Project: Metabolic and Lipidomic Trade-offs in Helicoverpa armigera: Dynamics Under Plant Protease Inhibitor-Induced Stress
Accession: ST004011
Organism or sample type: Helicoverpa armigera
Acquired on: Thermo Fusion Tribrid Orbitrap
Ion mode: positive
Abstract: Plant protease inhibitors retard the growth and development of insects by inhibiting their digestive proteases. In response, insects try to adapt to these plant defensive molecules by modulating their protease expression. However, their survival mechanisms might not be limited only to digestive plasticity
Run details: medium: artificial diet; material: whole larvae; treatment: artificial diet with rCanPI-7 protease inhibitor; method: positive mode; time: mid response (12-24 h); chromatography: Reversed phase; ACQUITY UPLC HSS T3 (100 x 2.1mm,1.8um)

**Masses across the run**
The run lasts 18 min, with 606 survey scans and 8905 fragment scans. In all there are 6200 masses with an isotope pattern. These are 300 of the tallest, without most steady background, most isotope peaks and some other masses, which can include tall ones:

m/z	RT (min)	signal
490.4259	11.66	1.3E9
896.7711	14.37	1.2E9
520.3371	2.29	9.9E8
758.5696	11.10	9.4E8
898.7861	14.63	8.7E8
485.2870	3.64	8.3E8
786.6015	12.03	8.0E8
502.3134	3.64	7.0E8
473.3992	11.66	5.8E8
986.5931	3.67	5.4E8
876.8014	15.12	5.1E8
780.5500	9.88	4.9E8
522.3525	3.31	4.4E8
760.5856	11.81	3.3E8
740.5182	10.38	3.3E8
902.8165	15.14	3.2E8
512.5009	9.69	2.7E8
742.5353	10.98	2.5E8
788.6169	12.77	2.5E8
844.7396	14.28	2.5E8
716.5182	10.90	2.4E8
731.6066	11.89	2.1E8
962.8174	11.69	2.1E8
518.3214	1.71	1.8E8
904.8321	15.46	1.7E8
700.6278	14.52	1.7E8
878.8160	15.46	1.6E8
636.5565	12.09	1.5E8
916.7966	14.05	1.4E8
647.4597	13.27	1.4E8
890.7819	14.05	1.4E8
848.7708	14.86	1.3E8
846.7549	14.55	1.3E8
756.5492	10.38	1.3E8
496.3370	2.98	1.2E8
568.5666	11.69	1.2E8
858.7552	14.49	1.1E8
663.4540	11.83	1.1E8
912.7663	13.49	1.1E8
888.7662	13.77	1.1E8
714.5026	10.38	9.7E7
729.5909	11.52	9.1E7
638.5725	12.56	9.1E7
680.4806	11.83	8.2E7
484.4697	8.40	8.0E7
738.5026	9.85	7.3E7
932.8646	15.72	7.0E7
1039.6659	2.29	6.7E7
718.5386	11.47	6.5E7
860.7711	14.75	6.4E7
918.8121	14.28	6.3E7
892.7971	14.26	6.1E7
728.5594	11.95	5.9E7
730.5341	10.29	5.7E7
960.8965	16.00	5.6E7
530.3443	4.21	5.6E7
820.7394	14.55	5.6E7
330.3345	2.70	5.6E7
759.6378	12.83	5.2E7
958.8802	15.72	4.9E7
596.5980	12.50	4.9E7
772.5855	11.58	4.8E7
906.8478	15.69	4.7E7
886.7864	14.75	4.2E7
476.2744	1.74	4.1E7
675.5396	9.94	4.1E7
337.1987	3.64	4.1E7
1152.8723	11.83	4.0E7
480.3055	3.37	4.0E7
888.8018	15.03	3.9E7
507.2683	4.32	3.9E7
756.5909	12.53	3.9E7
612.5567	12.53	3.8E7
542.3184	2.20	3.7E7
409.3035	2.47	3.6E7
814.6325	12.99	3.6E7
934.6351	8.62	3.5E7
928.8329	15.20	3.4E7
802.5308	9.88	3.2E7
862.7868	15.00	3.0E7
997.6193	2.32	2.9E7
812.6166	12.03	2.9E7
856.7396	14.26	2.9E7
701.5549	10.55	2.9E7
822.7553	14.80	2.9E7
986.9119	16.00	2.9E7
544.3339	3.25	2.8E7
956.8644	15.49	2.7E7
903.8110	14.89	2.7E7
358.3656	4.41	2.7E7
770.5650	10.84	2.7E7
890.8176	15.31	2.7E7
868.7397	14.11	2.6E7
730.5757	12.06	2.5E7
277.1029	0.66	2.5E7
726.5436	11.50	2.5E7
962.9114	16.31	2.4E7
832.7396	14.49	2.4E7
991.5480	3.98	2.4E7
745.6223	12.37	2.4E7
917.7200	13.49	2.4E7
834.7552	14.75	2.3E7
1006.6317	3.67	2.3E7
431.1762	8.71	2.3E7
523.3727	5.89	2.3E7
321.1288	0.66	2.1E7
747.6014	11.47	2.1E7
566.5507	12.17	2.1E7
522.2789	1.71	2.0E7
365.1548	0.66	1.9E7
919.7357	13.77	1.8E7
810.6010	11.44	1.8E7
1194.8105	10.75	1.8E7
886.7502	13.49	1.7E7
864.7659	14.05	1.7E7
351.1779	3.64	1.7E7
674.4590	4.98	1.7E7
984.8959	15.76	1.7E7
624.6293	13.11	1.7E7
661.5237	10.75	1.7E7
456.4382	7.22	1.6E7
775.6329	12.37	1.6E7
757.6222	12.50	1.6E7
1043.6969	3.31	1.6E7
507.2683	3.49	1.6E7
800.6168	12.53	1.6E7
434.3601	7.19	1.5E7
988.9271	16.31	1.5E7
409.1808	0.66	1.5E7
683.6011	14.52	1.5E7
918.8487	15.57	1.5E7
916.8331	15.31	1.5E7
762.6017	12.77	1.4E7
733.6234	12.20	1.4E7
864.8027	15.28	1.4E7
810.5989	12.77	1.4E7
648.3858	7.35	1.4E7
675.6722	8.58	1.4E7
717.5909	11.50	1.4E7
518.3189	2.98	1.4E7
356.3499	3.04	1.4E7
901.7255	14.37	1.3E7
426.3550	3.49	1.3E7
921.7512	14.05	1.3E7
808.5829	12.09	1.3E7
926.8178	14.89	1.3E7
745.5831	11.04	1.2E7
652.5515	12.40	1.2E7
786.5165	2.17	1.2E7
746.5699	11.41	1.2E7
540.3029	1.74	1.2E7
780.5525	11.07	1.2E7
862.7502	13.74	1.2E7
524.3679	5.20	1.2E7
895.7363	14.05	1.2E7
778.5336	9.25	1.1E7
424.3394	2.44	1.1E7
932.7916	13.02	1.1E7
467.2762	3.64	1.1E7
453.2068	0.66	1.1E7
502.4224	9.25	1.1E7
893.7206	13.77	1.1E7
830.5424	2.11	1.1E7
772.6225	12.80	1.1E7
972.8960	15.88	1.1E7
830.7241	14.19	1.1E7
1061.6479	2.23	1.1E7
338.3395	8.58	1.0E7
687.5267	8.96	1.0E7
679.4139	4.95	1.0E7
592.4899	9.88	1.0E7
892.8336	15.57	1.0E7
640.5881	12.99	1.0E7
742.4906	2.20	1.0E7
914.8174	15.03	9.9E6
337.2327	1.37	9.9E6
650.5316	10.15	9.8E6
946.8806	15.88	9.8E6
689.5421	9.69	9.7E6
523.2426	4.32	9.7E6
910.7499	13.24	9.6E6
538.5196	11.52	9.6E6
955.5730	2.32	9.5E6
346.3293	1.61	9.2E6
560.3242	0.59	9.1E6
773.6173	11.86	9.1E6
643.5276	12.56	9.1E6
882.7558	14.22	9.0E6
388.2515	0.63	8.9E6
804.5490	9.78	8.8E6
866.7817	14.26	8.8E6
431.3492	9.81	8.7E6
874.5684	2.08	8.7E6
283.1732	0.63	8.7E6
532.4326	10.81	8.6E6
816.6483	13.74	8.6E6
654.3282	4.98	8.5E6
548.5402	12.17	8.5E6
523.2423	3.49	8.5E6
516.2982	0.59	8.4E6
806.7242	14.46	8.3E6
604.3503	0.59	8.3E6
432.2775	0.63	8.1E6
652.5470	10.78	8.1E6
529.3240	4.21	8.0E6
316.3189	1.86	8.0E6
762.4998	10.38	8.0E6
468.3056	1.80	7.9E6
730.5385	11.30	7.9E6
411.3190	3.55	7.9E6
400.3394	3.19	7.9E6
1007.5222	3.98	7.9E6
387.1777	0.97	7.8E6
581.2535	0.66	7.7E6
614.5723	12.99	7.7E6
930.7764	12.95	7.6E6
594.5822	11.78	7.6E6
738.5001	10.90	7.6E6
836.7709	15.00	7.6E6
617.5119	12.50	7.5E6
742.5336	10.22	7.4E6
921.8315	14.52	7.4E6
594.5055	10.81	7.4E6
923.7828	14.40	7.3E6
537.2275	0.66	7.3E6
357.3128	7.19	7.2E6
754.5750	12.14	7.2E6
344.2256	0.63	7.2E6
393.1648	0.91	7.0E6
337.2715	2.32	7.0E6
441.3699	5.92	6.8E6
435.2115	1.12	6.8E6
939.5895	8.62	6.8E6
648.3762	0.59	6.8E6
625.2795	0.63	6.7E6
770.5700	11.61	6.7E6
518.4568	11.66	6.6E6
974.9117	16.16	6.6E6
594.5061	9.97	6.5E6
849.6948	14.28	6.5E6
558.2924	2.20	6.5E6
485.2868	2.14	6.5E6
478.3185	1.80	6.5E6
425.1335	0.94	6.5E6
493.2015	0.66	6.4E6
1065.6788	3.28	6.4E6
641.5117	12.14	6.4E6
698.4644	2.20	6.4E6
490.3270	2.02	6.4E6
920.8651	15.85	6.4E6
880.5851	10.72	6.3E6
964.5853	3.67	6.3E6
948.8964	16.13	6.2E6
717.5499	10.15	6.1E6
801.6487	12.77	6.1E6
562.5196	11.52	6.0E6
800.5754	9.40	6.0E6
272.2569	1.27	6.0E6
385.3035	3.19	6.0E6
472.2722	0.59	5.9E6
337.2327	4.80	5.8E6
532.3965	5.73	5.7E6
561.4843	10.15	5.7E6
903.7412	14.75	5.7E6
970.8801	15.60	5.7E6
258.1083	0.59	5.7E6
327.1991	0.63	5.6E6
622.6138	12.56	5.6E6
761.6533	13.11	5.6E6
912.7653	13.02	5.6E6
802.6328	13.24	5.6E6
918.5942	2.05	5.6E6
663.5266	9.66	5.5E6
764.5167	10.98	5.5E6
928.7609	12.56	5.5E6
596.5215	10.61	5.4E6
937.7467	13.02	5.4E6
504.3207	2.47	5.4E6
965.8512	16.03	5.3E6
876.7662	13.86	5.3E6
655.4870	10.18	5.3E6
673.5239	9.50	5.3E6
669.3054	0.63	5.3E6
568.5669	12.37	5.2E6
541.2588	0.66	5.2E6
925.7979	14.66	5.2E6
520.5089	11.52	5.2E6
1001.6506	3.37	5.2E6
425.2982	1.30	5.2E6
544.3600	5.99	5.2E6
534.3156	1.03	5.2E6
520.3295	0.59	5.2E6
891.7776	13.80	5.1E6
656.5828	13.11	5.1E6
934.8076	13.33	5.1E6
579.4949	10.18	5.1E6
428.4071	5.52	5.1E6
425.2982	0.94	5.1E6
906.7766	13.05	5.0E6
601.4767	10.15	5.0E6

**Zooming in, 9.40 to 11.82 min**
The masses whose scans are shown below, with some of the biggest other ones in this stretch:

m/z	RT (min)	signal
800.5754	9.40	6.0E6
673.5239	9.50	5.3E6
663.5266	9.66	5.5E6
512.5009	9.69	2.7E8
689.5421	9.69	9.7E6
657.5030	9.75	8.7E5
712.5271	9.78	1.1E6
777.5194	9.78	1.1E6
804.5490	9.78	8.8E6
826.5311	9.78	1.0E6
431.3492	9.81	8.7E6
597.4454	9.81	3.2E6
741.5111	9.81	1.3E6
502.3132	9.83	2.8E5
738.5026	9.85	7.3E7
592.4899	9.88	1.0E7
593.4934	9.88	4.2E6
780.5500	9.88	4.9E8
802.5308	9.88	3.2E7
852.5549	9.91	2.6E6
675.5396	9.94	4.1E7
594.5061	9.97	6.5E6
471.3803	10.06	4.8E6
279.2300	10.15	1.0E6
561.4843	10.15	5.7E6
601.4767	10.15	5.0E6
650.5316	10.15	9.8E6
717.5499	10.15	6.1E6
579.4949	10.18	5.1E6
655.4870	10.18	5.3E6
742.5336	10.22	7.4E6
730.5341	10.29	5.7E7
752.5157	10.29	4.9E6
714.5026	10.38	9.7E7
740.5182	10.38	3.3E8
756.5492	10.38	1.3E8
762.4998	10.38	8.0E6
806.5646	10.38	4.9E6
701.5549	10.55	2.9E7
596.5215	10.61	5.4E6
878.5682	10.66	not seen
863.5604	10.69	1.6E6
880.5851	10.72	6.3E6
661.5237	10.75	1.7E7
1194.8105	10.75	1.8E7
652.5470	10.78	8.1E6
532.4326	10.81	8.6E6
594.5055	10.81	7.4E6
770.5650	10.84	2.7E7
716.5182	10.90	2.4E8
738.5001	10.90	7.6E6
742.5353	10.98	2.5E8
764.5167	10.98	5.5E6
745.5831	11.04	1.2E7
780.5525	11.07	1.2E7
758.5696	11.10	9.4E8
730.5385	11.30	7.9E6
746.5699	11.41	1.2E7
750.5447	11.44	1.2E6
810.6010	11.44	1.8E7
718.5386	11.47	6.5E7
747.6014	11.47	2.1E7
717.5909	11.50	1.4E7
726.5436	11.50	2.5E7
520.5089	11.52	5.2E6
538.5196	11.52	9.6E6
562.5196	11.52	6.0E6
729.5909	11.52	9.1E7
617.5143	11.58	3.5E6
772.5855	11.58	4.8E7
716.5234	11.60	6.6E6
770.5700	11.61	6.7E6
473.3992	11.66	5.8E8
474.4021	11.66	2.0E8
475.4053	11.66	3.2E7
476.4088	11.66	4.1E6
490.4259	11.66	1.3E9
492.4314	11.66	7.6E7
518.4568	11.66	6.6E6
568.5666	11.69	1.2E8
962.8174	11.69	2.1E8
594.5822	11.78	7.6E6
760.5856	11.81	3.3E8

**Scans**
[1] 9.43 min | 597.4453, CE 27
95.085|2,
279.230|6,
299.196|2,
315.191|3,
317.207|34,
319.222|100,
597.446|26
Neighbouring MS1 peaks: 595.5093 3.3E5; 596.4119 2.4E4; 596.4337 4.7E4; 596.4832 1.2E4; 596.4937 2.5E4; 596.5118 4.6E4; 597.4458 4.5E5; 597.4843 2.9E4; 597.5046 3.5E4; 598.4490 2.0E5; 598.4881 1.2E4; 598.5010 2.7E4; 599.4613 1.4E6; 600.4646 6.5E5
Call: Ion C36H62NaO5+, likely [M+Na]+ of C36H62O5; structure open. Another ion of the same compound would help confirm this.

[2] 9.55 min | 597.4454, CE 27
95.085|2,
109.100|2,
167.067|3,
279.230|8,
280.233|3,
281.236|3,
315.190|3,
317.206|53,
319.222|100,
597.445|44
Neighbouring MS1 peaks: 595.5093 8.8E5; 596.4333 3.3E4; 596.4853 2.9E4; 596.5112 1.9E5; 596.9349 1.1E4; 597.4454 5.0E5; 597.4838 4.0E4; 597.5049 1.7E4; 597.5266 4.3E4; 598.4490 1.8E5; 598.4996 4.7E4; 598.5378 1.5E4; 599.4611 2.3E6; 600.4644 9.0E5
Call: Ion C36H62NaO5+, likely [M+Na]+ of C36H62O5; structure open. Another ion of the same compound would help confirm this.
Peak assignments: 597.445 = C36H62NaO5+ (precursor); 319.222 = C18H32NaO3+; 317.206 = C18H30NaO3+

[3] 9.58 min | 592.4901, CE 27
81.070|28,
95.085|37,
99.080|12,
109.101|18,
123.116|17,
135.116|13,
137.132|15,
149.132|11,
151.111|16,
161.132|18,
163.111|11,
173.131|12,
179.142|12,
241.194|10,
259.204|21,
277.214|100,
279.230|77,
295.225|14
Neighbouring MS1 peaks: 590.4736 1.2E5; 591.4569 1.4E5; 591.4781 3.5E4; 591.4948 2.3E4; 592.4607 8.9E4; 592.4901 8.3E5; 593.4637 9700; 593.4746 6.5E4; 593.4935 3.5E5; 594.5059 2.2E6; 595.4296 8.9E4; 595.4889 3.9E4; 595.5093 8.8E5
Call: Appears at about the same time as scan 1, and together they fit one molecule, C36H62O5, as [M+Na]+ there and [M+NH4]+ here. The ion is then C36H66NO5+.
Peak assignments: 295.225 = C18H31O3+; 279.230 = C18H31O2+; 277.214 = C18H29O2+; 259.204 = C18H27O+; 241.194 = C18H25+; 179.142 = C12H19O+; 173.131 = C13H17+; 163.111 = C11H15O+; 161.132 = C12H17+; 151.111 = C10H15O+; 149.132 = C11H17+; 137.132 = C10H17+; 135.116 = C10H15+; 123.116 = C9H15+; 109.101 = C8H13+; 99.080 = C6H11O+; 95.085 = C7H11+; 81.070 = C6H9+

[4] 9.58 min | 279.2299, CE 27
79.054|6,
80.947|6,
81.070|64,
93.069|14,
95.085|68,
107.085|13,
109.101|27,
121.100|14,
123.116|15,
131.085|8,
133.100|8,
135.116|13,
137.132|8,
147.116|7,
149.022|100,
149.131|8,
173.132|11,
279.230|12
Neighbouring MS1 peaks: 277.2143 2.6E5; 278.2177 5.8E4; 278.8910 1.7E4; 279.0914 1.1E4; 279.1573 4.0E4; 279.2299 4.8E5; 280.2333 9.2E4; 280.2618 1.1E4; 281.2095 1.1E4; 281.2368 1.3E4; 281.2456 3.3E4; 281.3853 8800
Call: Ion formula C18H31O2+; adduct and structure open.
Peak assignments: 279.230 = C18H31O2+ (precursor); 149.131 = C11H17+; 147.116 = C11H15+; 137.132 = C10H17+; 135.116 = C10H15+; 133.100 = C10H13+; 131.085 = C10H11+; 123.116 = C9H15+; 121.100 = C9H13+; 109.101 = C8H13+; 107.085 = C8H11+; 95.085 = C7H11+; 93.069 = C7H9+; 81.070 = C6H9+; 79.054 = C6H7+

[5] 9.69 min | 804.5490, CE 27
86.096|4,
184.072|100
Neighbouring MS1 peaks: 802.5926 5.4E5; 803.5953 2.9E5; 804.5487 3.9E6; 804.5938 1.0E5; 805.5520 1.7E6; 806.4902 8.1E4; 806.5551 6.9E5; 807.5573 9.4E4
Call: [M+H]+ of PC 38:7, C46H78NO8P. A better scan would help confirm this.
Peak assignments: 184.072 = C5H15NO4P+

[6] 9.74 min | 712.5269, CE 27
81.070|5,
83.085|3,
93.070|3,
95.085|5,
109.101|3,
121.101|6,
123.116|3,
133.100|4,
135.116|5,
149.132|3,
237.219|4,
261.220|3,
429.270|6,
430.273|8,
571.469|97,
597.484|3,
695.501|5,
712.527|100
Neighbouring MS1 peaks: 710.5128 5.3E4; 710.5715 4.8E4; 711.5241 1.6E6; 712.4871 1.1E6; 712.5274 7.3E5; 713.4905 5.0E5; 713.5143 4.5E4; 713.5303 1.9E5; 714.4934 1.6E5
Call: Ion C41H72N2NaO6+, likely [M+Na]+ of C41H72N2O6; structure open. What was isolated is the M+1 isotope of that ion. The spectrum may be mixed.

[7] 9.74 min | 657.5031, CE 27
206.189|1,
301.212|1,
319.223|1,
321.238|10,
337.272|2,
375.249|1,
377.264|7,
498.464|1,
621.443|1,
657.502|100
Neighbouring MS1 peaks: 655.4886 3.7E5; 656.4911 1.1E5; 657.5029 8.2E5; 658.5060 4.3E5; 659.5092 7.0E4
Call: Ion C39H70NaO6+, likely [M+Na]+ of C39H70O6; structure open.
Peak assignments: 657.502 = C39H70NaO6+ (precursor); 301.212 = C18H30NaO2+

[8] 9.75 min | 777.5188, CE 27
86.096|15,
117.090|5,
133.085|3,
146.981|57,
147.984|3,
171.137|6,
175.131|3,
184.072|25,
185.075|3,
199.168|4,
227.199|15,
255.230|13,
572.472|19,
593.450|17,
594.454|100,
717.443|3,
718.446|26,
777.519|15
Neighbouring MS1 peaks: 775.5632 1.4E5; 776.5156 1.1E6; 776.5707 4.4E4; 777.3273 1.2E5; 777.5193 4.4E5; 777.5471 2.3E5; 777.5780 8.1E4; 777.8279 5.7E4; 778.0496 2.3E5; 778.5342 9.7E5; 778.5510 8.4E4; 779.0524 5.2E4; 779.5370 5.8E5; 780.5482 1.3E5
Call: Likely the lipid PC 34:4 (C42H76NO8P, [M+Na]+). What was isolated is the M+1 isotope of that ion. The spectrum may be mixed.

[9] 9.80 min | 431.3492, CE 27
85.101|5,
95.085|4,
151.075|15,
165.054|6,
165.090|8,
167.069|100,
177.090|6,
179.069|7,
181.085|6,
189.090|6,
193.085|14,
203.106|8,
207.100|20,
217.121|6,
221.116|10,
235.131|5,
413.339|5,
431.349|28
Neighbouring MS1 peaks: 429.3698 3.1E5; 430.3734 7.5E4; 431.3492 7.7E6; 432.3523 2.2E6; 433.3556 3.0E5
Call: Ion C28H47O3+, likely [M+H]+ of C28H46O3; structure open. Likely class: Prenol lipids.
Peak assignments: 431.349 = C28H47O3+ (precursor); 413.339 = C28H45O2+ loss of H2O; 235.131 = C14H19O3+; 221.116 = C13H17O3+; 217.121 = C14H17O2+; 207.100 = C12H15O3+; 203.106 = C13H15O2+; 193.085 = C11H13O3+; 189.090 = C12H13O2+; 181.085 = C10H13O3+; 179.069 = C10H11O3+; 177.090 = C11H13O2+; 167.069 = C9H11O3+; 165.090 = C10H13O2+; 165.054 = C9H9O3+; 151.075 = C9H11O2+; 95.085 = C7H11+; 85.101 = C6H13+
Ranked candidates for C28H46O3 [M+H]+: 0.25 CC(=CCC1=C(O)C(C)=C(C)C(=O)C1=O)CCCC(C)CCCC(C)CCCC(C)C; 0.19 CC1=C(C)C2=C(CCC(C)(CCCC(C)CCCC(C)CCCC(C)C)O2)C(=O)C1=O; 0.03 2-hexadecyl-2,7,8-trimethyl-3,4-dihydrochromene-5,6-dione, CCCCCCCCCCCCCCCCC1(C)CCC2=C(O1)C(C)=C(C)C(=O)C2=O; 0.53 other

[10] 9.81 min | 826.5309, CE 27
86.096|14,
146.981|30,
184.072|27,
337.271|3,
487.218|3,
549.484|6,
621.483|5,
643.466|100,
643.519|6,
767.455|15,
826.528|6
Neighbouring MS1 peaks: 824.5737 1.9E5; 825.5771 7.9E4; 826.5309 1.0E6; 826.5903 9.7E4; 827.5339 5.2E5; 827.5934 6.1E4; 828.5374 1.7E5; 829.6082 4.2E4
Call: Appears at about the same time as scan 5, and the two masses fit one molecule, C46H78NO8P, as [M+H]+ there and [M+Na]+ here. That would make the ion C46H78NNaO8P+.
Peak assignments: 826.528 = C46H78NNaO8P+ (precursor); 767.455 = C43H69NaO8P+ loss of C3H9N; 146.981 = C2H5NaO4P+; 86.096 = C5H12N+

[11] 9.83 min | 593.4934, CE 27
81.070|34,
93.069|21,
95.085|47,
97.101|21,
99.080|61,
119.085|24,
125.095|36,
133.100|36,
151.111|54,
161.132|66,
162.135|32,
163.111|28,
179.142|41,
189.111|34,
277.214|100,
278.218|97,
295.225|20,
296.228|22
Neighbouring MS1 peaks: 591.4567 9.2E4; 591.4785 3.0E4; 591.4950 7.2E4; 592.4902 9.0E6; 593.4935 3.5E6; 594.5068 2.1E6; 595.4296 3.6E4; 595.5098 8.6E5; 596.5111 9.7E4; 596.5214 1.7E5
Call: Low-mass fragments fit 161.132 C12H17+, 133.100 C10H13+, 119.085 C9H11+, 97.101 C7H13+, 95.085 C7H11+, 93.069 C7H9+, 81.070 C6H9+. No confident formula. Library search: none.

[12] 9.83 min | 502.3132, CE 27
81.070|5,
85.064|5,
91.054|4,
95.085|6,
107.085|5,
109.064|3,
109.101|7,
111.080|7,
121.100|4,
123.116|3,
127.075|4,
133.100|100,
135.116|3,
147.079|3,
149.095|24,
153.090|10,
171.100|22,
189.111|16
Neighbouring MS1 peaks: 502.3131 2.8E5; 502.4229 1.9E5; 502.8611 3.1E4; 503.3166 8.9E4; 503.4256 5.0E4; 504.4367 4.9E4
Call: Likely CCCc1ccc(C2OC(C(O)CO)C3OC(c4ccc(CCC)cc4)OC(CCC)C3O2)cc1 (C29H40O6, [M+NH4]+). Likely class: Benzene and substituted derivatives.
Peak assignments: 189.111 = C9H17O4+; 171.100 = C9H15O3+; 153.090 = C9H13O2+; 149.095 = C10H13O+; 133.100 = C10H13+; 121.100 = C9H13+ from *c1ccc(CCC)cc1; 111.080 = C7H11O+; 109.101 = C8H13+; 107.085 = C8H11+; 95.085 = C7H11+; 85.064 = C5H9O+; 81.070 = C6H9+
Ranked candidates for C29H40O6 [M+NH4]+: 0.78 CCCc1ccc(C2OC(C(O)CO)C3OC(c4ccc(CCC)cc4)OC(CCC)C3O2)cc1; 0.22 other

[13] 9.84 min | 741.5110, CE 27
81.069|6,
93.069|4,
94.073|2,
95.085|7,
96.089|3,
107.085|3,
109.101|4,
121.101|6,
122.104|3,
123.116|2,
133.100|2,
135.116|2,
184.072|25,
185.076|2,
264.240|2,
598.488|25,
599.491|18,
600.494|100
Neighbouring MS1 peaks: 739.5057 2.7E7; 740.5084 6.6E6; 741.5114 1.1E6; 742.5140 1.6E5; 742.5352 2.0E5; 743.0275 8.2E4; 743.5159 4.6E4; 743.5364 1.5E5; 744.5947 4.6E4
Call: Low-mass fragments fit 121.101 C9H13+, 95.085 C7H11+, 81.069 C6H9+. No confident formula. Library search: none.

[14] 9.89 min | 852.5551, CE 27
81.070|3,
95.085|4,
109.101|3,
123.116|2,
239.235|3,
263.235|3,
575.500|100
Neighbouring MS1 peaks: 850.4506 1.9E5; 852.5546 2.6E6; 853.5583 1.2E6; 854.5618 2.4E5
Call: Lipid: PI 34:2 (C43H79O13P, [M+NH4]+). Sum composition; the individual chains are not resolved.
Peak assignments: 575.500 = C37H67O4+

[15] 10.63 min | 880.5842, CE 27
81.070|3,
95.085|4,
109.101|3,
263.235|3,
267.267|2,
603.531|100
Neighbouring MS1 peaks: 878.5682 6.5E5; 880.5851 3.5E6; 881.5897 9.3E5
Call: Ion C45H87NO13P+, likely [M+NH4]+ of C45H83O13P; structure open. Likely class: Glycerophospholipids.
Peak assignments: 603.531 = C39H71O4+; 95.085 = C7H11+

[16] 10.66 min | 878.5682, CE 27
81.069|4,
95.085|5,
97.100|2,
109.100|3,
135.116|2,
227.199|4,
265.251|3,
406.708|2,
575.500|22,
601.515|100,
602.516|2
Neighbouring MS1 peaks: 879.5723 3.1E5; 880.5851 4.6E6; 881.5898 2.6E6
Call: Ion C45H85NO13P+, likely [M+NH4]+ of C45H81O13P; structure open. Likely class: Glycerophospholipids.
Peak assignments: 601.515 = C39H69O4+; 575.500 = C37H67O4+; 95.085 = C7H11+; 81.069 = C6H9+

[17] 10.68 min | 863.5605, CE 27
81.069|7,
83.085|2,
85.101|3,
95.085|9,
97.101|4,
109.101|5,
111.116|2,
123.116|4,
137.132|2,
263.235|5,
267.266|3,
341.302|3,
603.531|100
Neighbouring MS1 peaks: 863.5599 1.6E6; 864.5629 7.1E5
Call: Comes out with scan 15, and the two masses fit one molecule, C45H83O13P, as [M+NH4]+ there and [M+H]+ here. Tentatively the lipid PI 36:2 (C45H83O13P, [M+H]+).
Peak assignments: 603.531 = C39H71O4+; 263.235 = C18H31O+; 109.101 = C8H13+; 95.085 = C7H11+; 81.069 = C6H9+

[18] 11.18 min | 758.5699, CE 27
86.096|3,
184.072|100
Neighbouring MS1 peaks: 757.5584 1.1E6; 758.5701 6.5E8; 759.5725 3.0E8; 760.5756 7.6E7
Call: [M+H]+ of PC 34:2, C42H80NO8P.
Peak assignments: 184.072 = C5H15NO4P+

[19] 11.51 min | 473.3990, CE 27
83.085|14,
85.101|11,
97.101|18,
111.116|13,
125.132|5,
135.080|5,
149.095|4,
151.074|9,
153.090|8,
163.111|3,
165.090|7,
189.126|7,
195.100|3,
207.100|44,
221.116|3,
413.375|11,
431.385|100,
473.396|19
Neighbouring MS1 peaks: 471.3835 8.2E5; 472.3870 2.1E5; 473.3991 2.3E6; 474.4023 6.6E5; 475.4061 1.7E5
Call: alpha-TOCHOPHERYL ACETATE, CC(=O)Oc1c(C)c(C)c2c(c1C)CCC(C)(CCCC(C)CCCC(C)CCCC(C)C)O2 or a close isomer (C31H52O3, [M+H]+). Likely class: Prenol lipids.
Peak assignments: 473.396 = C31H53O3+ (precursor); 431.385 = C29H51O2+ loss of C2H2O; 413.375 = C29H49O+ loss of C2H4O2; 207.100 = C12H15O3+; 189.126 = C13H17O+; 165.090 = C10H13O2+; 153.090 = C9H13O2+; 151.074 = C9H11O2+; 149.095 = C10H13O+; 135.080 = C9H11O+; 125.132 = C9H17+; 111.116 = C8H15+; 97.101 = C7H13+; 85.101 = C6H13+; 83.085 = C6H11+
Ranked candidates for C31H52O3 [M+H]+: 0.14 alpha-TOCHOPHERYL ACETATE, CC(=O)Oc1c(C)c(C)c2c(c1C)CCC(C)(CCCC(C)CCCC(C)CCCC(C)C)O2; 0.10 CC(=O)Oc1c(C)c(C)c2c(c1C)C(C)C(C)(CCCC(C)CCCC(C)CCCC(C)C)O2; 0.07 CC(=O)Oc1c(C)c(C)c2c(c1C)C(CCC(C)CCCC(C)CCCC(C)C)C(C)(C)CO2; 0.69 other

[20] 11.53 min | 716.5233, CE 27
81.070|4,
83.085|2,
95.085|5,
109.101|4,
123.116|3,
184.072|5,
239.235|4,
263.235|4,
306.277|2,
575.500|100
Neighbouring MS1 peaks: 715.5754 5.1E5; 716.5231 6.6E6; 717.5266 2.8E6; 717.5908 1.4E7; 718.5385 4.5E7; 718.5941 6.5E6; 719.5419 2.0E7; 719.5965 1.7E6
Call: Ion formula C39H75NO8P+; adduct and structure open.
Peak assignments: 575.500 = C37H67O4+; 184.072 = C5H15NO4P+; 95.085 = C7H11+

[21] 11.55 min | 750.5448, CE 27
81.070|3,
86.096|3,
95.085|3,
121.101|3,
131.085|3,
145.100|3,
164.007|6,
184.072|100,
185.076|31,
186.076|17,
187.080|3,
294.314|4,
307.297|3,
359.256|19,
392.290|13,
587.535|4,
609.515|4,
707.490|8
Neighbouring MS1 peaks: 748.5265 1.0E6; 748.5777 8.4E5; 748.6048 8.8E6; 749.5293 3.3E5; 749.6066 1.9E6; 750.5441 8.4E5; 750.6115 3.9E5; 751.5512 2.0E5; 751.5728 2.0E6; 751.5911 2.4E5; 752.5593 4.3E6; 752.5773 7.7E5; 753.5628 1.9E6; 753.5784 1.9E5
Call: Ion formula C41H78NNaO7P+; adduct and structure open. Likely class: Glycerophospholipids. Another ion of the same compound would help confirm this.
Peak assignments: 707.490 = C39H73NaO7P+ loss of C2H5N; 164.007 = C2H8NNaO4P+

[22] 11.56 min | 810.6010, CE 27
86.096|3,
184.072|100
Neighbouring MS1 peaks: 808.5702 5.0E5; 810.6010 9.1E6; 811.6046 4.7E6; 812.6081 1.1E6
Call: Ion C46H85NO8P+, likely [M+H]+ of C46H84NO8P; structure open. Likely class: Glycerophospholipids.
Peak assignments: 184.072 = C5H15NO4P+

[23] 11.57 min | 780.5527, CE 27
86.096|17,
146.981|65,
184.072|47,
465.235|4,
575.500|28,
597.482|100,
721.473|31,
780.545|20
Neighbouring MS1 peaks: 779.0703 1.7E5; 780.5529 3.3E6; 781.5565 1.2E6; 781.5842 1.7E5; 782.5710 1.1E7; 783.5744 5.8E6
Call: This mass peaks at the same time as that of scan 18, and together they fit one molecule, C42H80NO8P, as [M+H]+ there and [M+Na]+ here. The ion is then C42H80NNaO8P+.
Peak assignments: 780.545 = C42H80NNaO8P+ (precursor); 721.473 = C39H71NaO8P+ loss of C3H9N; 146.981 = C2H5NaO4P+; 86.096 = C5H12N+

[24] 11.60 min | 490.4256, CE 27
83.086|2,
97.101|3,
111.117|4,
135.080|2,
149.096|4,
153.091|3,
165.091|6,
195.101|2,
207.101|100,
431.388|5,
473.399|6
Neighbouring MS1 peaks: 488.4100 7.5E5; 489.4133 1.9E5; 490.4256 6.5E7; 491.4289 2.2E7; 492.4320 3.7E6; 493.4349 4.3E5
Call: Elutes with scan 19, and the two masses fit one molecule, C31H52O3, as [M+H]+ there and [M+NH4]+ here. Level 3: C31H52O3 | [M+NH4]+ | alpha-TOCHOPHERYL ACETATE or isomer | CC(=O)Oc1c(C)c(C)c2c(c1C)CCC(C)(CCCC(C)CCCC(C)CCCC(C)C)O2 The spectrum does not place double bonds or branches. Belongs to Lipids and lipid-like molecules > Prenol lipids.
Peak assignments: 431.388 = C29H51O2+ loss of C2H5NO; 207.101 = C12H15O3+; 195.101 = C11H15O3+; 165.091 = C10H13O2+; 153.091 = C9H13O2+; 149.096 = C10H13O+; 135.080 = C9H11O+; 111.117 = C8H15+; 97.101 = C7H13+; 83.086 = C6H11+

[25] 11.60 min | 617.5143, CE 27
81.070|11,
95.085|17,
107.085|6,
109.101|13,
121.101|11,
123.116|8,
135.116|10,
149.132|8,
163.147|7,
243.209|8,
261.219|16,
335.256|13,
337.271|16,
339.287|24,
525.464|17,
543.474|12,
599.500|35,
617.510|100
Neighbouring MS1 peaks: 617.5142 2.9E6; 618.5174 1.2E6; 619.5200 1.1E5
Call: Tentative composition C39H69O5+.
Peak assignments: 617.510 = C39H69O5+ (precursor); 599.500 = C39H67O4+ loss of H2O; 543.474 = C36H63O3+ loss of C3H6O2; 525.464 = C36H61O2+ loss of C3H8O3; 339.287 = C21H39O3+; 337.271 = C21H37O3+; 335.256 = C21H35O3+; 261.219 = C18H29O+; 243.209 = C18H27+; 163.147 = C12H19+; 149.132 = C11H17+; 135.116 = C10H15+; 123.116 = C9H15+; 121.101 = C9H13+; 109.101 = C8H13+; 107.085 = C8H11+; 95.085 = C7H11+; 81.070 = C6H9+

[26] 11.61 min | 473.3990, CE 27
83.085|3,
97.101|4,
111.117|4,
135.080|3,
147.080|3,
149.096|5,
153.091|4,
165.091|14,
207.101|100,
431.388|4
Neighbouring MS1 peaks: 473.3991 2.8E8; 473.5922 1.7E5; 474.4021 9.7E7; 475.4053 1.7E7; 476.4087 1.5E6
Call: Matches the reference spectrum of alpha-TOCHOPHERYL ACETATE. Formula C31H52O3, ion [M+H]+, structure CC(=O)Oc1c(C)c(C)c2c(c1C)CCC(C)(CCCC(C)CCCC(C)CCCC(C)C)O2. Branching and double-bond position are not determined by this spectrum.
Peak assignments: 431.388 = C29H51O2+ loss of C2H2O; 207.101 = C12H15O3+; 165.091 = C10H13O2+; 153.091 = C9H13O2+; 149.096 = C10H13O+; 147.080 = C10H11O+; 111.117 = C8H15+; 97.101 = C7H13+; 83.085 = C6H11+

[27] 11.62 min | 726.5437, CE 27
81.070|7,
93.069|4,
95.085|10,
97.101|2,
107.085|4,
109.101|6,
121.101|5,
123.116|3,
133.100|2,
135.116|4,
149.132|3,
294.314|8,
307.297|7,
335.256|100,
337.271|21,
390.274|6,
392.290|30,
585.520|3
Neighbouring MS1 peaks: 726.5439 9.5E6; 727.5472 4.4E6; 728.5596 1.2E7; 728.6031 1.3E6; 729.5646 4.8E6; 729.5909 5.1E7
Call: Ion formula C41H77NO7P+; adduct and structure open. Likely class: Glycerophospholipids.
Peak assignments: 337.271 = C21H37O3+; 335.256 = C21H35O3+; 307.297 = C21H39O+; 294.314 = C20H40N+; 135.116 = C10H15+; 121.101 = C9H13+; 109.101 = C8H13+; 95.085 = C7H11+; 93.069 = C7H9+; 81.070 = C6H9+

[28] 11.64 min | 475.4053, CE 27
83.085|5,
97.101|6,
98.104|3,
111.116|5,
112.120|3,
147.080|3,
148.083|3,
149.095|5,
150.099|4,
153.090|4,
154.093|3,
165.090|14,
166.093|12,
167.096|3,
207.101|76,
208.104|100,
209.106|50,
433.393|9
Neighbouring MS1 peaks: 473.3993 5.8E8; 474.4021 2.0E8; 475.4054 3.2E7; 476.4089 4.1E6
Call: Tentative composition C31H53O3+. What was isolated is the M+2 isotope of that ion.

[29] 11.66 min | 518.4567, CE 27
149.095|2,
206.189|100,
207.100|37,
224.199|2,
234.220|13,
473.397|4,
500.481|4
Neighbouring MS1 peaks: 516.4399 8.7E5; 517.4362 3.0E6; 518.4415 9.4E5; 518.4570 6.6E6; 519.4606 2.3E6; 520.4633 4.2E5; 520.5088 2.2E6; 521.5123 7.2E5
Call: Tentative formulas, best first: C33H60NO3+ 0.72. If C33H60NO3+: fragment formulas: 473.397 C31H53O3+, 234.220 C16H28N+, 207.100 C12H15O3+, 206.189 C14H24N+. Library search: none.

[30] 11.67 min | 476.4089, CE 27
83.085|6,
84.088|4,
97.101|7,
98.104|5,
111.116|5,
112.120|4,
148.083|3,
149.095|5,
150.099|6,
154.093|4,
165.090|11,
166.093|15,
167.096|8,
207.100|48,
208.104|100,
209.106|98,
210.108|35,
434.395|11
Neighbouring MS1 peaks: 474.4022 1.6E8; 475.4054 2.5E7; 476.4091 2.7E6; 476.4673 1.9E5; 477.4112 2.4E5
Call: Mass differences fit C2H2O to 434.395. Low-mass fragments fit 97.101 C7H13+, 83.085 C6H11+. No confident formula. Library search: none.

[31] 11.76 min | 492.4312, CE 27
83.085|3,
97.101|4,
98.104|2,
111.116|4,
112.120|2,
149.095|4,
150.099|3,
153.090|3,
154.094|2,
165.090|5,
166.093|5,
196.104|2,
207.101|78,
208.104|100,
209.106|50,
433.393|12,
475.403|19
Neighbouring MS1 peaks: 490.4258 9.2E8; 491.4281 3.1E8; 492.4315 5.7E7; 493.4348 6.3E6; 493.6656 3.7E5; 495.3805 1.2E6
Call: Tentative composition C31H56NO3+. What was isolated is the M+2 isotope of that ion.

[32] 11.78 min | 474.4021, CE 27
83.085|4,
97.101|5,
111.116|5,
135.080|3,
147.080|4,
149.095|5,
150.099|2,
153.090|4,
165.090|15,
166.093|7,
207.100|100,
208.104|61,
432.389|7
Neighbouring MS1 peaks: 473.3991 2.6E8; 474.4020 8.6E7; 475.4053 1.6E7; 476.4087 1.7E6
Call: Tentatively alpha-TOCHOPHERYL ACETATE, CC(=O)Oc1c(C)c(C)c2c(c1C)CCC(C)(CCCC(C)CCCC(C)CCCC(C)C)O2 or a related isomer (C31H52O3, [M+H]+). Likely class: Prenol lipids. What was isolated is the M+1 isotope of that ion.

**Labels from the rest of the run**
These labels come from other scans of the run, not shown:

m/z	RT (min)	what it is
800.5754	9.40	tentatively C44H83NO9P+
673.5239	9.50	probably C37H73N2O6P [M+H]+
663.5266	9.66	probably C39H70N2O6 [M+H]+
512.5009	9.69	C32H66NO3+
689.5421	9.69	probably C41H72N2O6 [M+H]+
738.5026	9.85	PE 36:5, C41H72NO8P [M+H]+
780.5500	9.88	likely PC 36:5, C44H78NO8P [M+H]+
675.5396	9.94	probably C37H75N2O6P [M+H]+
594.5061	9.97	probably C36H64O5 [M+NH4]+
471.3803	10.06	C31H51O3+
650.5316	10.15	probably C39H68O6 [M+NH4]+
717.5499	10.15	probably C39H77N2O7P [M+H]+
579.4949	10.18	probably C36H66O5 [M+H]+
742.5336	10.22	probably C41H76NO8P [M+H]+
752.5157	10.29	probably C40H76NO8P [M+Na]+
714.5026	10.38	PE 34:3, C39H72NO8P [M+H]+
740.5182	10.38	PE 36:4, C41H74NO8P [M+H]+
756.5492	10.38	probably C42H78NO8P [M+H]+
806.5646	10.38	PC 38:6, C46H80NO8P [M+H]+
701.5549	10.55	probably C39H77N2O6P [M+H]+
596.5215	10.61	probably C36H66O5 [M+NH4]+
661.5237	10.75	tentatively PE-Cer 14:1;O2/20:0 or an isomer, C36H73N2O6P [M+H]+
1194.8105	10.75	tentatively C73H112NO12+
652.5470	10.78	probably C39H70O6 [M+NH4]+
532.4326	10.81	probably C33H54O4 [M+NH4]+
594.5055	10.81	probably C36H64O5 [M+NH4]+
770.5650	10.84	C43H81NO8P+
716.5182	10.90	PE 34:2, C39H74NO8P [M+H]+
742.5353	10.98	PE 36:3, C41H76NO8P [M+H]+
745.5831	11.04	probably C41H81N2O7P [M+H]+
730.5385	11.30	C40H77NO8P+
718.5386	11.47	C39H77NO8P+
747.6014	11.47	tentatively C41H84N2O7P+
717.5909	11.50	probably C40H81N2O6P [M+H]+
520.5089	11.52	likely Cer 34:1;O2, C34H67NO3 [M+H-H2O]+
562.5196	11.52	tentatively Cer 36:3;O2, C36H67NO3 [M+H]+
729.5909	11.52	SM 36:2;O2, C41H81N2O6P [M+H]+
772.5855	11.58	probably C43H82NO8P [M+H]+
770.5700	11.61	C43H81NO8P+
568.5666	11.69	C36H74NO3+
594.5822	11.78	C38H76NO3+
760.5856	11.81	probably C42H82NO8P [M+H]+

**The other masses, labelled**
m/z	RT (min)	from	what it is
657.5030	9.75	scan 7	probably C39H70O6 [M+Na]+
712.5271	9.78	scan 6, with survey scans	probably an isotope peak of 711.5241
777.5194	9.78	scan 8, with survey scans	probably an isotope peak of 776.5158
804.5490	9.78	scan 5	likely PC 38:7, C46H78NO8P [M+H]+
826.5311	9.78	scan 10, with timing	probably [M+Na]+ of the molecule that gives 804.5490 (likely PC 38:7)
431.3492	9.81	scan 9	probably C28H46O3 [M+H]+
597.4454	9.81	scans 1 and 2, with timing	probably [M+Na]+ of the molecule that gives 592.4899 (C36H62O5)
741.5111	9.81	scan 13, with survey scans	probably an isotope peak of 738.5026
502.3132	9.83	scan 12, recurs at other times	likely CCCc1ccc(C2OC(C(O)CO)C3OC(c4ccc(CCC)cc4)OC(CCC)C3O2)cc1, C29H40O6 [M+NH4]+ (perhaps background, or a peak's tail)
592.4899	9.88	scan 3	probably C36H62O5 [M+NH4]+
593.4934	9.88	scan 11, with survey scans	probably an isotope peak of 592.4899
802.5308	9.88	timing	probably [M+Na]+ of the molecule that gives 780.5500 (likely PC 36:5)
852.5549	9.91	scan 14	PI 34:2, C43H79O13P [M+NH4]+
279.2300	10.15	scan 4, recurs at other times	C18H31O2+ (perhaps background, or a peak's tail)
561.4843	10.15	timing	probably [M+H-H2O]+ of the molecule that gives 579.4949 (C36H66O5)
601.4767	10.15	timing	probably [M+Na]+ of the molecule that gives 579.4949 (C36H66O5)
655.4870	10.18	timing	probably [M+Na]+ of the molecule that gives 650.5316 (C39H68O6)
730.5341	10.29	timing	probably [M+H]+ of the molecule that gives 752.5157 (C40H76NO8P)
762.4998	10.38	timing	probably [M+Na]+ of the molecule that gives 740.5182 (PE 36:4)
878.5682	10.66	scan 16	probably C45H81O13P [M+NH4]+ (not in the survey scan, so doubtful)
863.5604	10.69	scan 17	tentatively PI 36:2, C45H83O13P [M+H]+
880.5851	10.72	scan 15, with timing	probably [M+NH4]+ of the molecule that gives 863.5604 (tentatively PI 36:2)
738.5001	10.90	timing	probably [M+Na]+ of the molecule that gives 716.5182 (PE 34:2)
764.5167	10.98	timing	probably [M+Na]+ of the molecule that gives 742.5353 (PE 36:3)
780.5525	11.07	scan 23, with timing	probably [M+Na]+ of the molecule that gives 758.5696 (PC 34:2)
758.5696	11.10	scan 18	PC 34:2, C42H80NO8P [M+H]+
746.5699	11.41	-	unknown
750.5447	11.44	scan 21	probably C41H78NNaO7P+
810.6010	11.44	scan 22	probably C46H84NO8P [M+H]+
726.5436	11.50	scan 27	C41H77NO7P+
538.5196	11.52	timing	probably [M+H]+ of the molecule that gives 520.5089 (likely Cer 34:1;O2)
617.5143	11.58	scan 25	tentatively C39H69O5+
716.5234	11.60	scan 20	C39H75NO8P+
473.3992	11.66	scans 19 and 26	alpha-TOCHOPHERYL ACETATE or an isomer, C31H52O3 [M+H]+
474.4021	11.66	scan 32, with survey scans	probably an isotope peak of 473.3992
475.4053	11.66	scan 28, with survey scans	probably an isotope peak of 473.3992
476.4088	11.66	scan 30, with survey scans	probably an isotope peak of 473.3992
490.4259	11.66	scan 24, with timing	probably [M+NH4]+ of the molecule that gives 473.3992 (alpha-TOCHOPHERYL ACETATE or an isomer)
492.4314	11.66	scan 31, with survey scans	probably an isotope peak of 490.4259
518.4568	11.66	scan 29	unknown
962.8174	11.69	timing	probably [2M+NH4]+ of the molecule that gives 473.3992 (alpha-TOCHOPHERYL ACETATE or an isomer)

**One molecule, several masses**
- At 9.78 min, 2 masses probably come from one molecule, likely PC 38:7 (C46H78NO8P): 804.5490 [M+H]+ and 826.5311 [M+Na]+.
- At 9.88 min, 2 masses probably come from one molecule, likely PC 36:5 (C44H78NO8P): 780.5500 [M+H]+ and 802.5308 [M+Na]+.
- At 9.88 min, 2 masses probably come from one molecule, C36H62O5: 592.4899 [M+NH4]+ and 597.4454 [M+Na]+.
- At 10.15 min, 2 masses probably come from one molecule, C39H68O6: 650.5316 [M+NH4]+ and 655.4870 [M+Na]+.
- At 10.18 min, 3 masses probably come from one molecule, C36H66O5: 579.4949 [M+H]+, 601.4767 [M+Na]+ and 561.4843 [M+H-H2O]+.
- At 10.29 min, 2 masses probably come from one molecule, C40H76NO8P: 752.5157 [M+Na]+ and 730.5341 [M+H]+.
- At 10.38 min, 2 masses probably come from one molecule, PE 36:4 (C41H74NO8P): 740.5182 [M+H]+ and 762.4998 [M+Na]+.
- At 10.69 min, 2 masses probably come from one molecule, tentatively PI 36:2 (C45H83O13P): 863.5604 [M+H]+ and 880.5851 [M+NH4]+.
- At 10.90 min, 2 masses probably come from one molecule, PE 34:2 (C39H74NO8P): 716.5182 [M+H]+ and 738.5001 [M+Na]+.
- At 10.98 min, 2 masses probably come from one molecule, PE 36:3 (C41H76NO8P): 742.5353 [M+H]+ and 764.5167 [M+Na]+.
- At 11.10 min, 2 masses probably come from one molecule, PC 34:2 (C42H80NO8P): 758.5696 [M+H]+ and 780.5525 [M+Na]+.
- At 11.52 min, 2 masses probably come from one molecule, likely Cer 34:1;O2 (C34H67NO3): 520.5089 [M+H-H2O]+ and 538.5196 [M+H]+.
- At 11.66 min, 3 masses probably come from one molecule, alpha-TOCHOPHERYL ACETATE or an isomer (C31H52O3): 473.3992 [M+H]+, 490.4259 [M+NH4]+ and 962.8174 [2M+NH4]+.